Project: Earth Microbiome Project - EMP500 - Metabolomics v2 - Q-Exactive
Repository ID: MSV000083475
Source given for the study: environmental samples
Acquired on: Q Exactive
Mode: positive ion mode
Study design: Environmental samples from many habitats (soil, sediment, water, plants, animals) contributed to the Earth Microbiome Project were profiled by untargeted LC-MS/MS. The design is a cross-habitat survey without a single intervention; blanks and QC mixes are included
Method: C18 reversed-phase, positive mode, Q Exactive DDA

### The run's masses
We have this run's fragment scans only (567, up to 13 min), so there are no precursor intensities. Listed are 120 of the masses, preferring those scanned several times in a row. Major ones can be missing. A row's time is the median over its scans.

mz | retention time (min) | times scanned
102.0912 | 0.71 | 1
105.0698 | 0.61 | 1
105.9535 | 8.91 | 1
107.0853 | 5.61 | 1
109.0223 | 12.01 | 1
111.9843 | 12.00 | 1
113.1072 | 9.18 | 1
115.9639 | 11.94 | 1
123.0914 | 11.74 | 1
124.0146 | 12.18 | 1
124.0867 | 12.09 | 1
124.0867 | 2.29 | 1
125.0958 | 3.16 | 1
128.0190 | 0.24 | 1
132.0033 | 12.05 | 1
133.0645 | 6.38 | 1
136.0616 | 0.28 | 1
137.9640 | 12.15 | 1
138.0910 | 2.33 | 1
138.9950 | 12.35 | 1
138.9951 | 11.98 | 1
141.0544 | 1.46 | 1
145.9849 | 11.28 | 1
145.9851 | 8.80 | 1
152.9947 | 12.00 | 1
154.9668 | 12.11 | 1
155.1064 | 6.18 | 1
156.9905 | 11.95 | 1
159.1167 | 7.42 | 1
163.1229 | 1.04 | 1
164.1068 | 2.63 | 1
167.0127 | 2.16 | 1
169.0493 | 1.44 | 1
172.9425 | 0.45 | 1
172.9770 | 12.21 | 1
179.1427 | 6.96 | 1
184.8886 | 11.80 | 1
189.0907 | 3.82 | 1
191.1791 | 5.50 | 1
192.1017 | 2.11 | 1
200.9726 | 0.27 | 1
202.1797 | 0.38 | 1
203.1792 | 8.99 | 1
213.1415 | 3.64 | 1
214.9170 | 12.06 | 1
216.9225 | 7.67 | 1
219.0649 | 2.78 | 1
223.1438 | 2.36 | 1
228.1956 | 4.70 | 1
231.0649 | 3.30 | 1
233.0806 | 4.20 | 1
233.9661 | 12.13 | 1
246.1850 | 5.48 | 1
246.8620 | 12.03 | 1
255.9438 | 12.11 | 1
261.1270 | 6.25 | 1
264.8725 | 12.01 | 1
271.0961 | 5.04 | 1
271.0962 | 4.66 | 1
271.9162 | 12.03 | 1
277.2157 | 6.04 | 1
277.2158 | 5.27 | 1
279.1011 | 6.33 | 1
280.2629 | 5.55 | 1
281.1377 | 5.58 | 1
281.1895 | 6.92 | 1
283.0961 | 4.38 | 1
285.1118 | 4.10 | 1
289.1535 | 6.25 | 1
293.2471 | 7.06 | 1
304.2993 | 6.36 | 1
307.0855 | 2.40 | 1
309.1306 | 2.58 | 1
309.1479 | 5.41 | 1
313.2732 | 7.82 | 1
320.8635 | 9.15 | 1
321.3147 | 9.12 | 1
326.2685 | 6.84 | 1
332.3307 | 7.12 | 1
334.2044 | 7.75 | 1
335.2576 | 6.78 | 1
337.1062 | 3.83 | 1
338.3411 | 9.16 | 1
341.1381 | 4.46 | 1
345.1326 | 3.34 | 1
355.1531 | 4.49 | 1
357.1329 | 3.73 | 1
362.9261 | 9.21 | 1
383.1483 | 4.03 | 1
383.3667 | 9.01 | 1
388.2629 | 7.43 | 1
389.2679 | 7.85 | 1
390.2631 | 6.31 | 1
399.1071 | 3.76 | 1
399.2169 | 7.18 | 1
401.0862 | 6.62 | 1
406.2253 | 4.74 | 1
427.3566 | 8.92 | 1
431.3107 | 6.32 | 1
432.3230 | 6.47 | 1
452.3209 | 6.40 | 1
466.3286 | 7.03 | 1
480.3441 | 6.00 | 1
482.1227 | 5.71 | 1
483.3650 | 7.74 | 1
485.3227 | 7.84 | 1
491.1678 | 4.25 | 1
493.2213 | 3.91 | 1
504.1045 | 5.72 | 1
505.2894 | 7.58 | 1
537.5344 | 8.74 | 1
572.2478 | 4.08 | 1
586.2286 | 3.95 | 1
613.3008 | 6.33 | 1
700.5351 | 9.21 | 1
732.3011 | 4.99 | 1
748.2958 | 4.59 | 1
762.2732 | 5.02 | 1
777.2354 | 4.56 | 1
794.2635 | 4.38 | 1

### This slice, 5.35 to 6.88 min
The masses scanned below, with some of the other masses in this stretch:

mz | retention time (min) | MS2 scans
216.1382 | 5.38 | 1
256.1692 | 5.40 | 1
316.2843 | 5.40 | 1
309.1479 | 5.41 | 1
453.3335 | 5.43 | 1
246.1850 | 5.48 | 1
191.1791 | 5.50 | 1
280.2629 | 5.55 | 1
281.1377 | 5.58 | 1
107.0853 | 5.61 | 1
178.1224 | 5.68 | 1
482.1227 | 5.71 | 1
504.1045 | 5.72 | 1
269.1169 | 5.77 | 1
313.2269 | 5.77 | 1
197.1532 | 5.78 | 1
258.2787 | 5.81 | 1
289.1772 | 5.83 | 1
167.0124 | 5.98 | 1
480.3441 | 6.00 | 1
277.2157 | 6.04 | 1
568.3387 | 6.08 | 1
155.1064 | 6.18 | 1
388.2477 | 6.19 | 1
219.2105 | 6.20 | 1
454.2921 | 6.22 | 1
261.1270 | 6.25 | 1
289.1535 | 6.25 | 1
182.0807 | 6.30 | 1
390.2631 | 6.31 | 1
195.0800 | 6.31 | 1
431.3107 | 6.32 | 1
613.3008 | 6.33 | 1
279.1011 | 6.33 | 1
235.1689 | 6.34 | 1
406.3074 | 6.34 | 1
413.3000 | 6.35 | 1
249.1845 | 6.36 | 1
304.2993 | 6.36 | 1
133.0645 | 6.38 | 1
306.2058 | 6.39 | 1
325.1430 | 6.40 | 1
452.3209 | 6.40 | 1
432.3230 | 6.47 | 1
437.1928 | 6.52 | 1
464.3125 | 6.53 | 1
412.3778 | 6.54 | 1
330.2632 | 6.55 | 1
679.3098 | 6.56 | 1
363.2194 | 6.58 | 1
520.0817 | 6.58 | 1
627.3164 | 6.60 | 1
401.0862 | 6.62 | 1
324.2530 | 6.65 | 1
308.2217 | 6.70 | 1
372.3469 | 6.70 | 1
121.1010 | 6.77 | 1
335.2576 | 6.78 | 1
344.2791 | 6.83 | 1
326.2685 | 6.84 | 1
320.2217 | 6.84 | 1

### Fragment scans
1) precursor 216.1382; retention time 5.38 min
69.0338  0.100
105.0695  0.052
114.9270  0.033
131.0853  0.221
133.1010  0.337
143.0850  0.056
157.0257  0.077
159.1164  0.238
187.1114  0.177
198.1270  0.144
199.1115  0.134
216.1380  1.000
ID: Ion formula C14H18NO+; adduct and structure open. Estimated probability 0.99.
Annotated peaks:
  69.0338 C4H5O+
  105.0695 C8H9+
  131.0853 C10H11+ (loss of C4H7NO)
  133.1010 C10H13+ (loss of C4H5NO)
  143.0850 C11H11+ (loss of C3H7NO)
  159.1164 C12H15+ (loss of C2H3NO)
  187.1114 C13H15O+ (loss of CH3N)
  198.1270 C14H16N+ (loss of H2O)
  199.1115 C14H15O+ (loss of NH3)
  216.1380 C14H18NO+ precursor

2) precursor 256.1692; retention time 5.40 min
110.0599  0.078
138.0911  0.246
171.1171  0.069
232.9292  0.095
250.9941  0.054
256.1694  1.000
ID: Ion formula C17H22NO+; adduct and structure open. Estimated probability 0.98.
Annotated peaks:
  110.0599 C6H8NO+
  138.0911 C8H12NO+
  171.1171 C13H15+ (loss of C4H7NO)
  256.1694 C17H22NO+ precursor

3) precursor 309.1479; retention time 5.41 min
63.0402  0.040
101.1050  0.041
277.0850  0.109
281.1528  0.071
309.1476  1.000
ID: Ion formula C20H21O3+; adduct and structure open. This scan alone may not settle the call.

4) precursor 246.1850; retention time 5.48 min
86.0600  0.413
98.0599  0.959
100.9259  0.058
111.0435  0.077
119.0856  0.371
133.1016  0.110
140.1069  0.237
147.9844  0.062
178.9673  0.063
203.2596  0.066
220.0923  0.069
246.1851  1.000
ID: Ion formula C16H24NO+; adduct and structure open. Estimated probability 0.99.
Annotated peaks:
  86.0600 C4H8NO+
  98.0599 C5H8NO+
  119.0856 C9H11+
  133.1016 C10H13+
  140.1069 C8H14NO+
  246.1851 C16H24NO+ precursor

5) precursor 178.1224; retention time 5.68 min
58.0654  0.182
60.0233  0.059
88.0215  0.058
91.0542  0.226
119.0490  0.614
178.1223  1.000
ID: Ion formula C11H16NO+; adduct and structure open. Estimated probability 1.00. Likely class: Benzene and substituted derivatives.
Chance of each structure for C11H16NO [M]+:
  (3-formylphenyl)methyl-trimethylazanium, C[N+](C)(C)Cc1cccc(C=O)c1, p=0.34
  (2-formylphenyl)methyl-trimethylazanium, C[N+](C)(C)Cc1ccccc1C=O, p=0.27
  trimethyl(phenacyl)azanium, C[N+](C)(C)CC(=O)c1ccccc1, p=0.16
  (4-formylphenyl)methyl-trimethylazanium, C[N+](C)(C)Cc1ccc(C=O)cc1, p=0.04
  not listed, p=0.19
Annotated peaks:
  58.0654 C3H8N+
  91.0542 C7H7+ (loss of C4H9NO)
  119.0490 C8H7O+ (loss of C3H9N)
  178.1223 C11H16NO+ precursor

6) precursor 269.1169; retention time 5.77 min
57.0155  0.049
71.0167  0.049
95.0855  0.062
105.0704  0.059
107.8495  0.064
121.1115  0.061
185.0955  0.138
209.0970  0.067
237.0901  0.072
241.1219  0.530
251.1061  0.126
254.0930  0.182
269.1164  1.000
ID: Ion formula C17H17O3+; adduct and structure open. Estimated probability 0.98.
Annotated peaks:
  95.0855 C7H11+
  105.0704 C8H9+
  185.0955 C13H13O+ (loss of C4H4O2)
  237.0901 C16H13O2+ (loss of CH4O)
  241.1219 C16H17O2+ (loss of CO)
  251.1061 C17H15O2+ (loss of H2O)
  254.0930 C16H14O3+•
  269.1164 C17H17O3+ precursor

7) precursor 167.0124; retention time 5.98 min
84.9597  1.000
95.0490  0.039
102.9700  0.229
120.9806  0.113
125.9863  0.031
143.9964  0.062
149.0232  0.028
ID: Likely calcium adduct ion: CaC5H7N2O2+. Estimated probability 0.89.

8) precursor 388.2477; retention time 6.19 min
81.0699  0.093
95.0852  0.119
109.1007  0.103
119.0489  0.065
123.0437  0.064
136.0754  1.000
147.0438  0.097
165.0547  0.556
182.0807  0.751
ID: Likely formula C23H33NO4 ([M+H]+, ion C23H34NO4+). Estimated probability 0.95. Likely class: Carboxylic acids and derivatives.
Annotated peaks:
  81.0699 C6H9+
  95.0852 C7H11+
  109.1007 C8H13+
  119.0489 C8H7O+
  123.0437 C7H7O2+
  136.0754 C8H10NO+
  147.0438 C9H7O2+
  165.0547 C9H9O3+
  182.0807 C9H12NO3+

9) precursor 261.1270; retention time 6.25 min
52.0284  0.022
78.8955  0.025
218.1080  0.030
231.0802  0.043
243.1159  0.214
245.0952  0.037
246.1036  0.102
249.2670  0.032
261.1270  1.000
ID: Ion formula C19H17O+; adduct and structure open. Estimated probability 1.00.
Annotated peaks:
  218.1080 C17H14+•
  231.0802 C17H11O+ (loss of C2H6)
  243.1159 C19H15+ (loss of H2O)
  245.0952 C18H13O+ (loss of CH4)
  246.1036 C18H14O+•
  261.1270 C19H17O+ precursor

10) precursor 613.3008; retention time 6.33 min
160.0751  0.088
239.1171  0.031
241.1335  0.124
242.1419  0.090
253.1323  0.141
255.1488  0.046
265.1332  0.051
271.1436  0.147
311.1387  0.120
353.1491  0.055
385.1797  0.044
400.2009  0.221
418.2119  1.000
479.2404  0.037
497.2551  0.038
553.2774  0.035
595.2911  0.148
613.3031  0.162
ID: Likely formula C35H40N4O6 ([M+H]+, ion C35H41N4O6+). Estimated probability 0.86. Likely class: Tetrapyrroles and derivatives.
Annotated peaks:
  160.0751 C10H10NO+
  241.1335 C15H17N2O+
  253.1323 C16H17N2O+
  255.1488 C16H19N2O+
  265.1332 C17H17N2O+
  271.1436 C16H19N2O2+
  311.1387 C18H19N2O3+
  353.1491 C20H21N2O4+
  385.1797 C26H25O3+
  400.2009 C25H26N3O2+
  418.2119 C25H28N3O3+
  595.2911 C35H39N4O5+ (loss of H2O)
  613.3031 C35H41N4O6+ precursor

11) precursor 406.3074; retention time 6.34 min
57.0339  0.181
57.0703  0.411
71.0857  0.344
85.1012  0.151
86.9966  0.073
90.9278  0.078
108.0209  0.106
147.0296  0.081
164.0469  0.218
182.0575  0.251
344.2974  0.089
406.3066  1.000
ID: Tentative composition C26H41NNaO+. This ion alone may not settle the call. Estimated probability 0.82.
Annotated peaks:
  57.0339 C3H5O+
  57.0703 C4H9+
  71.0857 C5H11+
  85.1012 C6H13+
  164.0469 C10H7NNa+
  182.0575 C10H9NNaO+
  406.3066 C26H41NNaO+ precursor

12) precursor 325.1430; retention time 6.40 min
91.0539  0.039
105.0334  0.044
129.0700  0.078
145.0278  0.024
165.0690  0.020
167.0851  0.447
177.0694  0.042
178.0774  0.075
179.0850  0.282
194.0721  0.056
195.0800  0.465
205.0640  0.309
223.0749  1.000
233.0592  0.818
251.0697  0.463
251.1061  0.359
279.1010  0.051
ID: Ion formula C20H21O4+; adduct and structure open. Estimated probability 0.99.
Annotated peaks:
  105.0334 C7H5O+
  129.0700 C10H9+
  167.0851 C13H11+
  177.0694 C14H9+
  179.0850 C14H11+
  195.0800 C14H11O+
  205.0640 C15H9O+
  223.0749 C15H11O2+
  251.0697 C16H11O3+ (loss of C4H10O)
  251.1061 C17H15O2+ (loss of C3H6O2)
  279.1010 C18H15O3+ (loss of C2H6O)

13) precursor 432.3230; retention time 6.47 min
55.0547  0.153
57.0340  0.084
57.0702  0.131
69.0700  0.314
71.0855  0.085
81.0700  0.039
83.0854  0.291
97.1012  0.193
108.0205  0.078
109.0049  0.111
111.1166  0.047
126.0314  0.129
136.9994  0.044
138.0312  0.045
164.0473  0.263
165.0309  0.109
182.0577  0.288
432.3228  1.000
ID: Low-mass fragments fit 111.1166 C8H15+, 97.1012 C7H13+, 83.0854 C6H11+, 81.0700 C6H9+, 71.0855 C5H11+, 69.0700 C5H9+, 57.0702 C4H9+. Candidate ion formulas, none certain: C23H47NO4P+, score 0.26.

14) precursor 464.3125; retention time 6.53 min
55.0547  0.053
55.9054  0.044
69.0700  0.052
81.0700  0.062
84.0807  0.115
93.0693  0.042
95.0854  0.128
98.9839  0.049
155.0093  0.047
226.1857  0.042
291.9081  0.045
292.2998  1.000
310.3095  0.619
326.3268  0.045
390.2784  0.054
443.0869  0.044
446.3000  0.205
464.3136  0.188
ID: Tentative: LPE O-18:2 (C23H46NO6P, [M+H]+). Double-bond position and branching are not determined. (ether lysophosphatidylethanolamine).
Annotated peaks:
  81.0700 C6H9+
  84.0807 C5H10N+
  93.0693 C7H9+
  95.0854 C7H11+
  98.9839 H4O4P+
  155.0093 C3H8O5P+
  292.2998 C20H38N+
  310.3095 C20H40NO+
  464.3136 C23H47NO6P+ precursor

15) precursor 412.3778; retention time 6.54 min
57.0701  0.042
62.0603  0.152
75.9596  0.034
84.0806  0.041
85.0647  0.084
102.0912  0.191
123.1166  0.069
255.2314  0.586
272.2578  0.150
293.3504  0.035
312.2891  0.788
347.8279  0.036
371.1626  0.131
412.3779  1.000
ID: Likely formula C25H49NO3 ([M+H]+, ion C25H50NO3+). Estimated probability 0.88.
Chance of each structure for C25H49NO3 [M+H]+:
  CCCCCCCCCCCCCC(=O)OCCN1C(C)(C)CC(O)CC1(C)C (in silico), p=0.18
  not listed, p=0.82
Annotated peaks:
  57.0701 C4H9+
  62.0603 C2H8NO+
  84.0806 C5H10N+
  85.0647 C5H9O+
  102.0912 C5H12NO+
  123.1166 C9H15+
  255.2314 C16H31O2+
  272.2578 C16H34NO2+
  312.2891 C19H38NO2+
  412.3779 C25H50NO3+ precursor

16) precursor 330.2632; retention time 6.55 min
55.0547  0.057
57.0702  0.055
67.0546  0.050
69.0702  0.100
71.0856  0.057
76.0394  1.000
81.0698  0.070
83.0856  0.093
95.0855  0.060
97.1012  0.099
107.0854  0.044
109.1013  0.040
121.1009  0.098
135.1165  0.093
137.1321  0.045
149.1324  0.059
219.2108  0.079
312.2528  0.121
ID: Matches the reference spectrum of 3-hydroxyhexadecanoyl glycine. Formula C18H35NO4, ion [M+H]+, structure CCCCCCCCCCCCCC(O)CC(=O)NCC(=O)O. Branching and double-bond position are not determined by this spectrum. (Organic acids and derivatives > Carboxylic acids and derivatives).
Annotated peaks:
  55.0547 C4H7+
  57.0702 C4H9+
  67.0546 C5H7+
  69.0702 C5H9+
  71.0856 C5H11+
  76.0394 C2H6NO2+
  81.0698 C6H9+
  83.0856 C6H11+
  95.0855 C7H11+
  97.1012 C7H13+
  107.0854 C8H11+
  109.1013 C8H13+
  121.1009 C9H13+
  135.1165 C10H15+
  137.1321 C10H17+
  149.1324 C11H17+
  219.2108 C16H27+
  312.2528 C18H34NO3+ (loss of H2O)

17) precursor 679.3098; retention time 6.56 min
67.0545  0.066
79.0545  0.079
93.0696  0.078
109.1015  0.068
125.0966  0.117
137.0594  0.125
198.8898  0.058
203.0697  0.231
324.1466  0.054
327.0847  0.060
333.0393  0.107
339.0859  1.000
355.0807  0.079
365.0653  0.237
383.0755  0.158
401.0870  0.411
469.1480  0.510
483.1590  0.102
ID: Candidate ion formulas, none certain: C38H47O11+, score 0.59. The first would be C38H46O11 as [M+H]+. If C38H47O11+: assigned ions: 469.1480 C25H25O9+, 401.0870 C20H17O9+, 383.0755 C20H15O8+, 365.0653 C20H13O7+, 355.0807 C19H15O7+, 339.0859 C19H15O6+, 203.0697 C12H11O3+, 137.0594 C8H9O2+, 125.0966 C8H13O+, 109.1015 C8H13+, 93.0696 C7H9+, 79.0545 C6H7+, 67.0545 C5H7+.

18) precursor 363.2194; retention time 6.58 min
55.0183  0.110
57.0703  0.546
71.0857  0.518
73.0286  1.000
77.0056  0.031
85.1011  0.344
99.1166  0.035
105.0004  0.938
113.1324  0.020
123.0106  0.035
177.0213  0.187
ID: Tentative composition C18H35O5S+. Estimated probability 0.80.
Chance of each structure for C18H34O5S [M+H]+:
  CCCCCCCCCCCCOC(=O)CCS(=O)CCC(=O)O (in silico), p=0.17
  not listed, p=0.83
Annotated peaks:
  55.0183 C3H3O+
  57.0703 C4H9+
  71.0857 C5H11+
  73.0286 C3H5O2+
  85.1011 C6H13+
  105.0004 C3H5O2S+
  177.0213 C6H9O4S+

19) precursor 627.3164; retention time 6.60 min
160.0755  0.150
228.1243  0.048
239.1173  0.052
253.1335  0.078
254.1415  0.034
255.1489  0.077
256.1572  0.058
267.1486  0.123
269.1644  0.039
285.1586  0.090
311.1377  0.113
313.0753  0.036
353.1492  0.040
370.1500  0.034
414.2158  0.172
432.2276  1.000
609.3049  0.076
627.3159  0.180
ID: Tentative composition C36H43N4O6+. Estimated probability 0.76.
Annotated peaks:
  160.0755 C10H10NO+
  239.1173 C15H15N2O+
  253.1335 C16H17N2O+
  255.1489 C16H19N2O+
  267.1486 C17H19N2O+
  285.1586 C17H21N2O2+
  311.1377 C18H19N2O3+
  353.1492 C20H21N2O4+
  432.2276 C26H30N3O3+
  609.3049 C36H41N4O5+ (loss of H2O)
  627.3159 C36H43N4O6+ precursor

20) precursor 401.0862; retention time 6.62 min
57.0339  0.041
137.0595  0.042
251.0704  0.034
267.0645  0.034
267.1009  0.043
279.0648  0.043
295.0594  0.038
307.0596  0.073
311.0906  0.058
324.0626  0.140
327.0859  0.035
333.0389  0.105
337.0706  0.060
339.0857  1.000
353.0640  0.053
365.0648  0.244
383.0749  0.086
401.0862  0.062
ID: Ion formula C20H17O9+; adduct and structure open. Estimated probability 0.99.
Annotated peaks:
  57.0339 C3H5O+
  137.0595 C8H9O2+
  267.1009 C17H15O3+
  279.0648 C17H11O4+
  307.0596 C18H11O5+ (loss of C2H6O4)
  311.0906 C18H15O5+ (loss of C2H2O4)
  324.0626 C18H12O6+•
  337.0706 C19H13O6+ (loss of CH2O2 + H2O)
  339.0857 C19H15O6+ (loss of CH2O3)
  353.0640 C19H13O7+ (loss of CH4O2)
  365.0648 C20H13O7+ (loss of 2 H2O)
  383.0749 C20H15O8+ (loss of H2O)
  401.0862 C20H17O9+ precursor

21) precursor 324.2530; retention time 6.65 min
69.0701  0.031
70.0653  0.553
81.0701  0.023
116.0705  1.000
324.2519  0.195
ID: Likely formula C19H33NO3 ([M+H]+, ion C19H34NO3+). Estimated probability 0.86. Likely class: Carboxylic acids and derivatives.
Annotated peaks:
  70.0653 C4H8N+
  116.0705 C5H10NO2+
  324.2519 C19H34NO3+ precursor

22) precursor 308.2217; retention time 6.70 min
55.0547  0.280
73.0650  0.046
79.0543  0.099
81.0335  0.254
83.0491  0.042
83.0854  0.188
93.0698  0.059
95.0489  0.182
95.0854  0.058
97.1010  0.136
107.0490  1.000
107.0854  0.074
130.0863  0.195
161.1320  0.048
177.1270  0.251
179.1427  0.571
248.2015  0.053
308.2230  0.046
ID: Ion formula C18H30NO3+; adduct and structure open. Estimated probability 0.99.
Annotated peaks:
  55.0547 C4H7+
  73.0650 C4H9O+
  79.0543 C6H7+
  81.0335 C5H5O+
  83.0491 C5H7O+
  83.0854 C6H11+
  93.0698 C7H9+
  95.0489 C6H7O+
  95.0854 C7H11+
  97.1010 C7H13+
  107.0490 C7H7O+
  107.0854 C8H11+
  130.0863 C6H12NO2+
  161.1320 C12H17+
  177.1270 C12H17O+
  179.1427 C12H19O+
  248.2015 C16H26NO+ (loss of C2H4O2)
  308.2230 C18H30NO3+ precursor

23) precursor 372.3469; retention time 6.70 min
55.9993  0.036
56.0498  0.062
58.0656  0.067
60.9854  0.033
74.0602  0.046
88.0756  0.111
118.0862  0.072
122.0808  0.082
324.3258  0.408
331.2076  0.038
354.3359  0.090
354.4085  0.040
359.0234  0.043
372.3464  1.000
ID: Tentatively N,N-bis(2-hydroxyethyl)octadec-9-en-1-amine oxide, CCCCCCCCC=CCCCCCCCC[N+]([O-])(CCO)CCO or a related isomer (C22H45NO3, [M+H]+). Estimated probability 0.61.
Annotated peaks:
  56.0498 C3H6N+
  58.0656 C3H8N+
  74.0602 C3H8NO+
  88.0756 C4H10NO+
  118.0862 C5H12NO2+
  122.0808 C4H12NO3+
  324.3258 C21H42NO+ (loss of CH4O2)
  354.3359 C22H44NO2+ (loss of H2O)
  372.3464 C22H46NO3+ precursor

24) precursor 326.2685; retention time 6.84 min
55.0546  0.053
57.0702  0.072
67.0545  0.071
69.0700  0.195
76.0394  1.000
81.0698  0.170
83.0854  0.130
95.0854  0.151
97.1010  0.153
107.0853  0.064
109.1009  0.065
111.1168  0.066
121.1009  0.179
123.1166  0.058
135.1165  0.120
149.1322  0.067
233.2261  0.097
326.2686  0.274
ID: Ion formula C19H36NO3+; adduct and structure open. Estimated probability 1.00. Likely class: Carboxylic acids and derivatives.
Annotated peaks:
  55.0546 C4H7+
  57.0702 C4H9+
  67.0545 C5H7+
  69.0700 C5H9+
  76.0394 C2H6NO2+
  81.0698 C6H9+
  83.0854 C6H11+
  95.0854 C7H11+
  97.1010 C7H13+
  107.0853 C8H11+
  109.1009 C8H13+
  111.1168 C8H15+
  121.1009 C9H13+
  123.1166 C9H15+
  135.1165 C10H15+
  149.1322 C11H17+
  233.2261 C17H29+ (loss of C2H7NO3)
  326.2686 C19H36NO3+ precursor

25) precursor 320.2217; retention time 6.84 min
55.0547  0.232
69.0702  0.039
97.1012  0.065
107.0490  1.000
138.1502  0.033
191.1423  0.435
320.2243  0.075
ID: Ion formula C19H30NO3+; adduct and structure open. Estimated probability 0.97.
Annotated peaks:
  55.0547 C4H7+
  97.1012 C7H13+
  107.0490 C7H7O+
  191.1423 C13H19O+
  320.2243 C19H30NO3+ precursor

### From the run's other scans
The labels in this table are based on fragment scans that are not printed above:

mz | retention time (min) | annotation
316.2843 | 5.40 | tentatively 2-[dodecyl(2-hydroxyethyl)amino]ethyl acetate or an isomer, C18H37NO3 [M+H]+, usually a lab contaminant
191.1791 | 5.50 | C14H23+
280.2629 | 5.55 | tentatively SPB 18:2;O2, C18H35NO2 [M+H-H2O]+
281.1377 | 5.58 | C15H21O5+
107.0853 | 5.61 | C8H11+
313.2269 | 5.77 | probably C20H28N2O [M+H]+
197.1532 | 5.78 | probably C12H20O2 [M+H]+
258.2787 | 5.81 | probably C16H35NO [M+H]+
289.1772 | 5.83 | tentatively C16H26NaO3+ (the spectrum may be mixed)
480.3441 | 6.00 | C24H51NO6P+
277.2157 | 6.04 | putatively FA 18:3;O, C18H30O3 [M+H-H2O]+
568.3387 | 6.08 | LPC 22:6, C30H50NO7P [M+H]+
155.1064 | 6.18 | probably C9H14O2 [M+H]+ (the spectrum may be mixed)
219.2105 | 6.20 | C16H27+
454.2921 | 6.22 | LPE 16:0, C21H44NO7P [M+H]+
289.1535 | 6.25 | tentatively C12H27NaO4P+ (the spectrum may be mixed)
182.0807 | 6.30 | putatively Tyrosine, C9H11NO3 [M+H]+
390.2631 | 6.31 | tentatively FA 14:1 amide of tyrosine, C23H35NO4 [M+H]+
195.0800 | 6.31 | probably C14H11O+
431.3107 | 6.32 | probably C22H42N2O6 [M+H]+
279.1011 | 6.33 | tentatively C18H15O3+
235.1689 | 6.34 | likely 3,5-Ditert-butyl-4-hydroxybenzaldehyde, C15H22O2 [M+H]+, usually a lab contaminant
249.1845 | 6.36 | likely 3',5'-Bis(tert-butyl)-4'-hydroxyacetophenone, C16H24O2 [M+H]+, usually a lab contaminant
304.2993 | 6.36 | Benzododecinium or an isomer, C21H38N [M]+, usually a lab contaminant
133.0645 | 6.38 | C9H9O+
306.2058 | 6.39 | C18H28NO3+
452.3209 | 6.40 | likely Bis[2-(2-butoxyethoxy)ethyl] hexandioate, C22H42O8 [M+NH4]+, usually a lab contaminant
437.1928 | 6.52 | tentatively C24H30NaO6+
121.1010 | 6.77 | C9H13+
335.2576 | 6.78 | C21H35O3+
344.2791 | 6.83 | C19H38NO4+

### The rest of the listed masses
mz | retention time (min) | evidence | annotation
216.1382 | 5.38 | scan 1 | C14H18NO+
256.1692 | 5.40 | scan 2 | C17H22NO+
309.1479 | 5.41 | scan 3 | probably C20H21O3+
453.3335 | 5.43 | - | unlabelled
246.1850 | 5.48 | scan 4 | C16H24NO+
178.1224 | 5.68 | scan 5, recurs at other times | C11H16NO+ (perhaps background, or a peak's tail)
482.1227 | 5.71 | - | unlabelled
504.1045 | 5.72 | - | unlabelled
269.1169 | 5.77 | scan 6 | C17H17O3+
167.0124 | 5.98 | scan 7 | probably a calcium adduct ion
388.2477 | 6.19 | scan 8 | probably C23H33NO4 [M+H]+
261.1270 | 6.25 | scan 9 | C19H17O+
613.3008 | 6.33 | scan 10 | probably C35H40N4O6 [M+H]+
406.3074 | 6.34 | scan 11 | tentatively C26H41NNaO+
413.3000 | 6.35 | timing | probably [M+H-H2O]+ of the molecule that gives 431.3107 (C22H42N2O6)
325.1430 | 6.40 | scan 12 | C20H21O4+
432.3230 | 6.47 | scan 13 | unlabelled
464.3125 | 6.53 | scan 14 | tentatively LPE O-18:2 or an isomer, C23H46NO6P [M+H]+
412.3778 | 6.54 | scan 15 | probably C25H49NO3 [M+H]+
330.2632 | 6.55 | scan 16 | putatively 3-hydroxyhexadecanoyl glycine or an isomer, C18H35NO4 [M+H]+
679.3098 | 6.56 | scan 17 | unlabelled
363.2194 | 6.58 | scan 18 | tentatively C18H35O5S+
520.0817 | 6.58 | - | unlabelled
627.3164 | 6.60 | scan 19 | tentatively C36H43N4O6+
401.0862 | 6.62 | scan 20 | C20H17O9+
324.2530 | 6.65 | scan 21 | probably C19H33NO3 [M+H]+
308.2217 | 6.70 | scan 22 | C18H30NO3+
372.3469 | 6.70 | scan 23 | tentatively N,N-bis(2-hydroxyethyl)octadec-9-en-1-amine oxide or an isomer, C22H45NO3 [M+H]+, usually a lab contaminant
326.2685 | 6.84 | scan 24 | C19H36NO3+
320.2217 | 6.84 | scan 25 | C19H30NO3+

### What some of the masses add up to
- At 6.32 min, 2 masses probably come from one molecule, C22H42N2O6: 431.3107 [M+H]+ and 413.3000 [M+H-H2O]+.